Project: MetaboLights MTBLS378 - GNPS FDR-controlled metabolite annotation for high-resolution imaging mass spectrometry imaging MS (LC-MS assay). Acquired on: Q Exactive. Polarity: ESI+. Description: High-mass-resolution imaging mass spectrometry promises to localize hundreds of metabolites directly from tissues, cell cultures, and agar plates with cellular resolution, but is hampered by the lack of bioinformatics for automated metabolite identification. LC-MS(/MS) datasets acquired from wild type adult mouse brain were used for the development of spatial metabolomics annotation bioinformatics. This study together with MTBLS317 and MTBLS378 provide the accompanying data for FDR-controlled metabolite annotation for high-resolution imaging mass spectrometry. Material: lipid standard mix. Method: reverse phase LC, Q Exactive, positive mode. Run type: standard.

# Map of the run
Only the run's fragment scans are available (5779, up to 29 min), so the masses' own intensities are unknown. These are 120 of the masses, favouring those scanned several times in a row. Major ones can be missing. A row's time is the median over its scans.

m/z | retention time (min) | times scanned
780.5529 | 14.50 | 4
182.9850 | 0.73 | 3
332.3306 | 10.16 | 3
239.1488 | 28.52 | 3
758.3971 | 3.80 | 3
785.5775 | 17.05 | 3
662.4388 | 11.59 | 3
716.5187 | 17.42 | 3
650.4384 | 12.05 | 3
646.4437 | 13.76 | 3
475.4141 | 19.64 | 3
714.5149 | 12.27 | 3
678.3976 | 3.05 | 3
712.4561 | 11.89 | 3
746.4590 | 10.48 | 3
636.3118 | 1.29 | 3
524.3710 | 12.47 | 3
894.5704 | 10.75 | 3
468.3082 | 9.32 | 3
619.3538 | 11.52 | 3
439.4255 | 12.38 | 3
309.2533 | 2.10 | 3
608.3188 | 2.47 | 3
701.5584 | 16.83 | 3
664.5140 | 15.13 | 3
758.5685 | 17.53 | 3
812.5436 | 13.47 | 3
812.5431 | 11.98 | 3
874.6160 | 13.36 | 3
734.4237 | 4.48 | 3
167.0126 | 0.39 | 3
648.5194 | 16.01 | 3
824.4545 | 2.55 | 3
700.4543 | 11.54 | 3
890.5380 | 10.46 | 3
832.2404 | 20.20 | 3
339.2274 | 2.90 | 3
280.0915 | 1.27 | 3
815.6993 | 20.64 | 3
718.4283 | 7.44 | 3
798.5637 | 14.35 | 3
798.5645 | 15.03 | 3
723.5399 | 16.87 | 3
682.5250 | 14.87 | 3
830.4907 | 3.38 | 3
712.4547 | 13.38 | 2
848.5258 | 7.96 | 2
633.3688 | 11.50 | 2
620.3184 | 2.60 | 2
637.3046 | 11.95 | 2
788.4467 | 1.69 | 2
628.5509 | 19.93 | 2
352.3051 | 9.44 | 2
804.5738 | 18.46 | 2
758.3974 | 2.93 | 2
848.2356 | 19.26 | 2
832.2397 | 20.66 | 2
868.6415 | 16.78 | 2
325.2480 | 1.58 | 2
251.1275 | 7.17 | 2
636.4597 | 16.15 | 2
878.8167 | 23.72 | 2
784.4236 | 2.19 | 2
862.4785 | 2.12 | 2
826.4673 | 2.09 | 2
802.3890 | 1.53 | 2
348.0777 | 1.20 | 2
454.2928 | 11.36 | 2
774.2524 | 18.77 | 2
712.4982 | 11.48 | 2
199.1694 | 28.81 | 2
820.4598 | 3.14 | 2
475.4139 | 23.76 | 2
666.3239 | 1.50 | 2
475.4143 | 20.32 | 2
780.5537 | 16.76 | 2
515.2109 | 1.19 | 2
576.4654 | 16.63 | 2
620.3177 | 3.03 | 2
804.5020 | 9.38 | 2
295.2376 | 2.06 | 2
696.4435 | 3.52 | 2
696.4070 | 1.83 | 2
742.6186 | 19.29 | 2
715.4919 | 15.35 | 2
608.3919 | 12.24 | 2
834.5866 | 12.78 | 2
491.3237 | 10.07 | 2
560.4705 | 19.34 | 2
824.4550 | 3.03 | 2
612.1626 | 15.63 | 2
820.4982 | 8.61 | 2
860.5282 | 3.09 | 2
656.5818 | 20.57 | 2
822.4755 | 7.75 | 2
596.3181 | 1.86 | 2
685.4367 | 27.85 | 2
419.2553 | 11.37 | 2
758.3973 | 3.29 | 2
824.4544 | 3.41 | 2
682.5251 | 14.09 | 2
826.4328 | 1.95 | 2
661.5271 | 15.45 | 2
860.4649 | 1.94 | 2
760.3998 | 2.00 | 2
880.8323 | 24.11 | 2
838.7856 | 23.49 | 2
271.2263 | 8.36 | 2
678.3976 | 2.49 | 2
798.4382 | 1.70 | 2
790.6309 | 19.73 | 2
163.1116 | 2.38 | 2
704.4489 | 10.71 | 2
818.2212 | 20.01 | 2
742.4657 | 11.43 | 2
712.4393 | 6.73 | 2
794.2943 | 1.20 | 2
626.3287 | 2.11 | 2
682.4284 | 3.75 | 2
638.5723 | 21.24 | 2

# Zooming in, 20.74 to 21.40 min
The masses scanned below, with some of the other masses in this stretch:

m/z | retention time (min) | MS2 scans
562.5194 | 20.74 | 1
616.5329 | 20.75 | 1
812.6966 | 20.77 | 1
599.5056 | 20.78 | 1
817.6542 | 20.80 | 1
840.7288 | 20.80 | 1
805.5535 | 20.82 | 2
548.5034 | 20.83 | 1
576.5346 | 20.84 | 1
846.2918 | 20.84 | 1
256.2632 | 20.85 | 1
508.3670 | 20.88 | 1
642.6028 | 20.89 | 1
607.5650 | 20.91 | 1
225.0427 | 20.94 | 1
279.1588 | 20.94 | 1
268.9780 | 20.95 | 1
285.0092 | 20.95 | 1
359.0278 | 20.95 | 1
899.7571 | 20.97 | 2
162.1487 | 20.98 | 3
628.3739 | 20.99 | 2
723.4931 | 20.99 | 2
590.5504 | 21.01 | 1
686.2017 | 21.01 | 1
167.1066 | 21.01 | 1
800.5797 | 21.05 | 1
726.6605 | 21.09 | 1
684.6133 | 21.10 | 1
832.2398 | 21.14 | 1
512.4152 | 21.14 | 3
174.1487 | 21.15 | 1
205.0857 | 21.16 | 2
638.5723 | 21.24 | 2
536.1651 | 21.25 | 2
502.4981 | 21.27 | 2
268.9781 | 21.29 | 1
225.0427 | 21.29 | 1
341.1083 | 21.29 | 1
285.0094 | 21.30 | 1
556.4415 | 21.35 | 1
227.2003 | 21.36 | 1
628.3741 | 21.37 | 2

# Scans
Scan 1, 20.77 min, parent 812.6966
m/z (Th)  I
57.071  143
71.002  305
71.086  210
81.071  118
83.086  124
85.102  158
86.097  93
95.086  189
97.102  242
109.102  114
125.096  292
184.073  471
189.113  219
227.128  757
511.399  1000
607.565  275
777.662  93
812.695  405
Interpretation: Small ions: 125.096 C8H13O+, 109.102 C8H13+, 97.102 C7H13+, 95.086 C7H11+, 86.097 C5H12N+, 85.102 C6H13+, 83.086 C6H11+, 81.071 C6H9+, 71.086 C5H11+, 57.071 C4H9+. No confident formula. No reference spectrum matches.

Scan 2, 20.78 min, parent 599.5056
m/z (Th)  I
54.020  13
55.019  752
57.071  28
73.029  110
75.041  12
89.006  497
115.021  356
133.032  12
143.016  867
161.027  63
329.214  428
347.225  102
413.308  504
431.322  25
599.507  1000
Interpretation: Tentative composition C36H71O4S+. Estimated probability 0.69. Class: Carboxylic acids and derivatives.
Possible structures for C36H70O4S [M+H]+ (probability):
dodecyl 3-(3-octadecoxy-3-oxopropyl)sulfanylpropanoate, CCCCCCCCCCCCCCCCCCOC(=O)CCSCCC(=O)OCCCCCCCCCCCC: 48%
something else: 52%
Annotated peaks:
55.019 C3H3O+
73.029 C3H5O2+
89.006 C3H5OS+
115.021 C5H7OS+
143.016 C6H7O2S+
161.027 C6H9O3S+
347.225 C18H35O4S+
599.507 precursor

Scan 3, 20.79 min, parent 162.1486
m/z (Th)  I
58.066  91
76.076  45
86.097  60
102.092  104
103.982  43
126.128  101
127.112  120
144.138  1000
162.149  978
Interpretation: Ion formula C8H20NO2+; adduct and structure open. Estimated probability 0.99.
Annotated peaks:
58.066 C3H8N+ (C5H12O2 lost)
76.076 C3H10NO+ (C5H10O lost)
86.097 C5H12N+ (C3H8O2 lost)
102.092 C5H12NO+ (C3H8O lost)
126.128 C8H16N+ (2 H2O lost)
127.112 C8H15O+ (H2O + NH3 lost)
144.138 C8H18NO+ (H2O lost)
162.149 precursor

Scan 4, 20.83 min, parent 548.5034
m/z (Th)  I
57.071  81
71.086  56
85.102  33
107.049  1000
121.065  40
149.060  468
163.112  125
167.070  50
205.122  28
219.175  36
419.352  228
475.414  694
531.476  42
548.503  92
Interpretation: [M+NH4]+ of C35H62O3; probably Irganox 1076, CCCCCCCCCCCCCCCCCCOC(=O)CCc1cc(C(C)(C)C)c(O)c(C(C)(C)C)c1 or a near isomer. Estimated probability 0.72. Class: Fatty Acyls.
Annotated peaks:
57.071 C4H9+
71.086 C5H11+
107.049 C7H7O+
149.060 C9H9O2+
163.112 C11H15O+
167.070 C9H11O3+
548.503 precursor

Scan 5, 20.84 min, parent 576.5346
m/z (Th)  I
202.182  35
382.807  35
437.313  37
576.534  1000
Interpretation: Ion formula C37H70NO3+; adduct and structure open. This scan alone may not settle the call.

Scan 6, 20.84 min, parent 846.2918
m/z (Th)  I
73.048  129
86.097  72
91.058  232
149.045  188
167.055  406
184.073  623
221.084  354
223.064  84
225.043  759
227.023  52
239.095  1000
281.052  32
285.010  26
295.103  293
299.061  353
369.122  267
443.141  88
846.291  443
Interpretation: Likely siloxane background ion. Estimated probability 0.95.

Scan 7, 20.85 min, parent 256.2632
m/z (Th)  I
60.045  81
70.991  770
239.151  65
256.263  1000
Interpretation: Tentative composition C16H34NO+.

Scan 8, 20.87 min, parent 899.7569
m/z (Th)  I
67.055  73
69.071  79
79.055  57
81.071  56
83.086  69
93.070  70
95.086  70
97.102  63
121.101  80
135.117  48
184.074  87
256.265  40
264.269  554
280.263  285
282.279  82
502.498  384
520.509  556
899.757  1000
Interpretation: Small ions: 135.117 C10H15+, 121.101 C9H13+, 97.102 C7H13+, 95.086 C7H11+, 93.070 C7H9+, 83.086 C6H11+, 81.071 C6H9+, 79.055 C6H7+, 69.071 C5H9+, 67.055 C5H7+. No confident formula. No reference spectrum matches.

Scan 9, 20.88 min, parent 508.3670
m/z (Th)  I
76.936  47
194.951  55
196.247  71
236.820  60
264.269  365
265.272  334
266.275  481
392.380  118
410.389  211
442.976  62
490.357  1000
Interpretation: Tentative composition C26H53NO6P+. What was isolated is the M+2 isotope of that ion.

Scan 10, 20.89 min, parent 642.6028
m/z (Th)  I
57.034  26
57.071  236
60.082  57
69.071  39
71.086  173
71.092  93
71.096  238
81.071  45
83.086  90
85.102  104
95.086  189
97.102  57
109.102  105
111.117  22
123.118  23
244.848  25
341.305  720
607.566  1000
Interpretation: The fragments point to diacylglycerol: DG 18:0_18:0, C39H76O5, [M+NH4]+. The spectrum gives chain length, not branching or attachment site.
Annotated peaks:
57.071 C4H9+
71.086 C5H11+
81.071 C6H9+
83.086 C6H11+
85.102 C6H13+
95.086 C7H11+
97.102 C7H13+
109.102 C8H13+

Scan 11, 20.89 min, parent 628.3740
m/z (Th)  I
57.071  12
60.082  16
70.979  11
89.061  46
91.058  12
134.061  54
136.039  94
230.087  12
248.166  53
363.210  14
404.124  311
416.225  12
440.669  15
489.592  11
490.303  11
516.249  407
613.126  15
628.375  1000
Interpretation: Bemotrizinol, C38H49N3O5, [M+H]+, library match (level 2). SMILES CCCCC(CC)COc1ccc(-c2nc(-c3ccc(OC)cc3)nc(-c3ccc(OCC(CC)CCCC)cc3O)n2)c(O)c1. Belongs to Benzenoids / Phenol ethers.
Annotated peaks:
134.061 C8H8NO+
136.039 C7H6NO2+
248.166 C15H22NO2+
404.124 C22H18N3O5+
628.375 precursor

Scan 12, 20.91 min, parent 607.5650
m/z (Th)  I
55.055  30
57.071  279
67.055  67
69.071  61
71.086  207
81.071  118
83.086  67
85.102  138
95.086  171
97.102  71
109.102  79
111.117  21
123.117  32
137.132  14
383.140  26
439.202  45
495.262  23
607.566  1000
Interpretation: Elutes with scan 10, and together they fit one molecule, C39H76O5, as [M+NH4]+ there and [M+H-H2O]+ here. The ion is then C39H75O4+.
Annotated peaks:
55.055 C4H7+
57.071 C4H9+
67.055 C5H7+
69.071 C5H9+
71.086 C5H11+
81.071 C6H9+
83.086 C6H11+
85.102 C6H13+
95.086 C7H11+
97.102 C7H13+
109.102 C8H13+
111.117 C8H15+
123.117 C9H15+
137.132 C10H17+
607.566 precursor

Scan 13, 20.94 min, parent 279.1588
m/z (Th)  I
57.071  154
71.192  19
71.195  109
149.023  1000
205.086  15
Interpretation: Likely formula C16H22O4 ([M+H]+, ion C16H23O4+). Estimated probability 1.00. Class: Benzene and substituted derivatives.
Annotated peaks:
57.071 C4H9+
149.023 C8H5O3+ (C8H18O lost)

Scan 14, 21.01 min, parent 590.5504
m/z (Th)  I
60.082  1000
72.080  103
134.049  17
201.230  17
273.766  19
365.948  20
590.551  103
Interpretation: Ranked ion formulas (unconfirmed): C38H72NO3+, score 0.56. If right, neutral C38H71NO3, [M+H]+. Assuming C38H72NO3+: fragments: 72.080 C4H10N+, 60.082 C3H10N+. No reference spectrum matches.

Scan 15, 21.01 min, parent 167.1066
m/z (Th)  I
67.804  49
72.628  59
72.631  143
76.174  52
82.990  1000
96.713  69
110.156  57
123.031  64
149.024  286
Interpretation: Tentative composition C10H15O2+. Some main peaks are unassigned, so the spectrum may be mixed.

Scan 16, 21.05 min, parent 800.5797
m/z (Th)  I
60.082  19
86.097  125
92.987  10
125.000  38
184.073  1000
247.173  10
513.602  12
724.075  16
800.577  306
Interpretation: Tentative composition C44H83NO9P+. Estimated probability 0.88. Class: Glycerophospholipids.
Annotated peaks:
86.097 C5H12N+
800.577 precursor

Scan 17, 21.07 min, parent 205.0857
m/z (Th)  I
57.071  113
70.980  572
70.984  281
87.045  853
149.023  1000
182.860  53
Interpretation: Likely Monobutyl phthalate, CCCCOC(=O)c1ccccc1C(=O)O (C12H14O4, [M+H-H2O]+). Estimated probability 0.77.
Possible structures for C12H14O4 [M+H-H2O]+ (probability):
Monobutyl phthalate, CCCCOC(=O)c1ccccc1C(=O)O: 77%
something else: 23%
Annotated peaks:
57.071 C4H9+ from *CCCC
87.045 C4H7O2+ (C8H6O lost)
149.023 C8H5O3+ from *C(=O)c1ccccc1C(=O)O

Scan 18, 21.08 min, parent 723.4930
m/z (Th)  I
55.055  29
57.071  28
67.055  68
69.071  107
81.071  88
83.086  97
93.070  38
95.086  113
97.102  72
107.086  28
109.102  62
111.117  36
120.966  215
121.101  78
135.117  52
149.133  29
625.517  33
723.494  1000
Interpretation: Tentative composition C39H73NaO8P+. Estimated probability 0.81.
Annotated peaks:
55.055 C4H7+
57.071 C4H9+
67.055 C5H7+
69.071 C5H9+
81.071 C6H9+
83.086 C6H11+
93.070 C7H9+
95.086 C7H11+
97.102 C7H13+
107.086 C8H11+
109.102 C8H13+
111.117 C8H15+
121.101 C9H13+
135.117 C10H15+
149.133 C11H17+
625.517 C39H70NaO4+ (H3PO4 lost)
723.494 precursor

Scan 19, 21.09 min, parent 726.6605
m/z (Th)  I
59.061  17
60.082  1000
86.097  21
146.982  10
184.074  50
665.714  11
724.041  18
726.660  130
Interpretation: Tentative composition C44H88NO6+. Estimated probability 0.85.
Annotated peaks:
60.082 C3H10N+
726.660 precursor

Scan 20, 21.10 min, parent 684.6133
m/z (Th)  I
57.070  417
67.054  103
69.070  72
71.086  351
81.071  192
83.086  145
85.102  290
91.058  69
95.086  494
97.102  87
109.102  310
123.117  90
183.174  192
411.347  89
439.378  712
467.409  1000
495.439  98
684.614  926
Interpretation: Lipid: TG 38:0 (C41H78O6, [M+NH4]+). Only the total of carbons and double bonds is known.
Annotated peaks:
57.070 C4H9+
67.054 C5H7+
69.070 C5H9+
71.086 C5H11+
81.071 C6H9+
83.086 C6H11+
85.102 C6H13+
95.086 C7H11+
97.102 C7H13+
109.102 C8H13+
123.117 C9H15+
183.174 C12H23O+
411.347 C25H47O4+
684.614 precursor

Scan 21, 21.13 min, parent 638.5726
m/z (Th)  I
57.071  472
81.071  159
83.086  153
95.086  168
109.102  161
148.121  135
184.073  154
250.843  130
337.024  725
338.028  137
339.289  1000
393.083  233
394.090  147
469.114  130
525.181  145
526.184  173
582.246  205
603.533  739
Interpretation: Tentative composition C39H76NO5+. This scan alone may not settle the call.

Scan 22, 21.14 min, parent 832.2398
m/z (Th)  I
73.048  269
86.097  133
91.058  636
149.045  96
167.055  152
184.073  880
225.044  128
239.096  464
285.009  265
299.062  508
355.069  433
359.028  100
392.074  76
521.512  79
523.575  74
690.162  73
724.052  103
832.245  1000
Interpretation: Likely siloxane background ion. Estimated probability 0.95.

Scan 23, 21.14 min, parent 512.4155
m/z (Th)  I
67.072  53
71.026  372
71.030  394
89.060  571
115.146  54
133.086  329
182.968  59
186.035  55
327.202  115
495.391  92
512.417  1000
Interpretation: Tentative composition C26H58NO8+. Estimated probability 0.63.
Possible structures for C26H54O8 [M+NH4]+ (probability):
Dodecylheptaglycol, CCCCCCCCCCCCOCCOCCOCCOCCOCCOCCOCCO: 34%
something else: 66%
Annotated peaks:
89.060 C4H9O2+
133.086 C6H13O3+
327.202 C14H31O8+ (C12H27N lost)
495.391 C26H55O8+ (NH3 lost)
512.417 precursor

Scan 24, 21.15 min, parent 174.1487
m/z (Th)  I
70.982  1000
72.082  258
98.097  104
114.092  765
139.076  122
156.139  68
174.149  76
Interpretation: Likely formula C9H19NO2 ([M+H]+, ion C9H20NO2+). Estimated probability 0.90.
Annotated peaks:
72.082 C4H10N+ (C5H10O2 lost)
98.097 C6H12N+ (C3H8O2 lost)
114.092 C6H12NO+ (C3H8O lost)
156.139 C9H18NO+ (H2O lost)
174.149 precursor

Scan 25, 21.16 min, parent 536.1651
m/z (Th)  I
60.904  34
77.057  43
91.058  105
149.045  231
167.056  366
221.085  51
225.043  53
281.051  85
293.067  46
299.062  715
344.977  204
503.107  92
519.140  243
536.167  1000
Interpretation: Precursor loses NH3 to 519.140. Small ions: 149.045 C5H9O5+. No confident formula. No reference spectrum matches.

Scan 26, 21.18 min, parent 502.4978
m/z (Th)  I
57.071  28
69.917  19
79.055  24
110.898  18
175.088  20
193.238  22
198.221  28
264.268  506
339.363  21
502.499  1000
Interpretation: Tentative composition C34H64NO+.

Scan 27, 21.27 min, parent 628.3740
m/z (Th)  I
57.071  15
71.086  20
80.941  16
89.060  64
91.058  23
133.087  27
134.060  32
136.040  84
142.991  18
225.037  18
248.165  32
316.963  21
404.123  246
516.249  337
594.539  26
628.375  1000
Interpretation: Tentative composition C38H50N3O5+. This scan alone may not settle the call.

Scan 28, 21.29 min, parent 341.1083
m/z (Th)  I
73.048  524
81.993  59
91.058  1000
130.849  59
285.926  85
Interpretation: Tentative composition C16H22ClN2O2S+. Estimated probability 0.52.
Annotated peaks:
81.993 C3NO2+
91.058 C4H11S+

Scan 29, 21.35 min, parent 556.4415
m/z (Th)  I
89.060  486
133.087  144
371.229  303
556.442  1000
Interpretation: [M+NH4]+ of C28H58O9; a weak lead is Octaethylene glycol monododecyl ether, CCCCCCCCCCCCOCCOCCOCCOCCOCCOCCOCCOCCO or something close to it. Estimated probability 0.52.
Possible structures for C28H58O9 [M+NH4]+ (probability):
Octaethylene glycol monododecyl ether, CCCCCCCCCCCCOCCOCCOCCOCCOCCOCCOCCOCCO: 41%
something else: 59%
Annotated peaks:
89.060 C4H9O2+
133.087 C6H13O3+
371.229 C16H35O9+ (C12H27N lost)
556.442 precursor

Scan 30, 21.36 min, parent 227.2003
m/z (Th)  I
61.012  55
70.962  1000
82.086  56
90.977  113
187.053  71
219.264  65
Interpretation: Tentative composition C14H27O2+. Some main peaks are unassigned, so the spectrum may be mixed.

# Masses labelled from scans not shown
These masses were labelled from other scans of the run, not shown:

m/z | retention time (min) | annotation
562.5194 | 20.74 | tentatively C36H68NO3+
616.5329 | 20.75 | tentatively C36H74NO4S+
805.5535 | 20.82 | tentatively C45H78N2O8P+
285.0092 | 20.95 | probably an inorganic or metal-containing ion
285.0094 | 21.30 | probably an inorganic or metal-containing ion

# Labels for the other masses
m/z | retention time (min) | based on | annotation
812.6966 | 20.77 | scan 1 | not assigned
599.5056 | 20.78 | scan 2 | tentatively C36H71O4S+
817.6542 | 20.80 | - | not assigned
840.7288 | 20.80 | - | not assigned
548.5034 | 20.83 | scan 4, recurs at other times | likely Irganox 1076 or an isomer, C35H62O3 [M+NH4]+, usually a lab contaminant (perhaps background, or a peak's tail)
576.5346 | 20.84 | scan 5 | probably C37H70NO3+
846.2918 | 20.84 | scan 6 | probably a siloxane background ion
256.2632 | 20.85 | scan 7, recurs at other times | tentatively C16H34NO+ (perhaps background, or a peak's tail)
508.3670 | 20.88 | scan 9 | perhaps an isotope peak of C26H53NO6P+
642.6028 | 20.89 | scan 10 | DG 18:0_18:0, C39H76O5 [M+NH4]+
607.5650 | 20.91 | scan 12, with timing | probably [M+H-H2O]+ of the molecule that gives 642.6028 (DG 18:0_18:0)
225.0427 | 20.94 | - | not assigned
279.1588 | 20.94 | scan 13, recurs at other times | probably C16H22O4 [M+H]+ (perhaps background, or a peak's tail)
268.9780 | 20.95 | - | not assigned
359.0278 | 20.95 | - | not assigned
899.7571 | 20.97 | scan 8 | not assigned
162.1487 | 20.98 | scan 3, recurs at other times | C8H20NO2+ (perhaps background, or a peak's tail)
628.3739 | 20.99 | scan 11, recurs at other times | putatively Bemotrizinol, C38H49N3O5 [M+H]+, usually a lab contaminant (perhaps background, or a peak's tail)
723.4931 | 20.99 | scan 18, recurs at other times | tentatively C39H73NaO8P+ (perhaps background, or a peak's tail)
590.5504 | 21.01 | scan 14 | not assigned
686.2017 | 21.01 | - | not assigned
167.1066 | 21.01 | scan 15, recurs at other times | tentatively C10H15O2+ (the spectrum may be mixed) (perhaps background, or a peak's tail)
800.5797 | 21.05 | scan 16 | tentatively C44H83NO9P+
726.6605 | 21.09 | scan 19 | tentatively C44H88NO6+
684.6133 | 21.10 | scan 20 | TG 38:0, C41H78O6 [M+NH4]+
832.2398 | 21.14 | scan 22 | probably a siloxane background ion
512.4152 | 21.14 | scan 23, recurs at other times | tentatively C26H58NO8+ (perhaps background, or a peak's tail)
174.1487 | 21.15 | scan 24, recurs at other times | probably C9H19NO2 [M+H]+ (perhaps background, or a peak's tail)
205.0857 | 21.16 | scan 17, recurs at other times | likely Monobutyl phthalate, C12H14O4 [M+H-H2O]+, usually a lab contaminant (perhaps background, or a peak's tail)
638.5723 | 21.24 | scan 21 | tentatively C39H76NO5+
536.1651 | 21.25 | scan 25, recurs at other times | not assigned (perhaps background, or a peak's tail)
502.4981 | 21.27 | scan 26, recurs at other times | tentatively C34H64NO+ (perhaps background, or a peak's tail)
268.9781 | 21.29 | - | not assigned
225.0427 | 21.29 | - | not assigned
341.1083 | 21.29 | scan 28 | tentatively C16H22ClN2O2S+
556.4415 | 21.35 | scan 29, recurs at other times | tentatively Octaethylene glycol monododecyl ether or an isomer, C28H58O9 [M+NH4]+, usually a lab contaminant (perhaps background, or a peak's tail)
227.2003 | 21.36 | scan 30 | tentatively C14H27O2+ (the spectrum may be mixed)
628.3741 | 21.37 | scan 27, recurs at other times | tentatively C38H50N3O5+ (perhaps background, or a peak's tail)

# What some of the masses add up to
- At 20.89 min, 2 masses probably come from one molecule, DG 18:0_18:0 (C39H76O5): 642.6028 [M+NH4]+ and 607.5650 [M+H-H2O]+.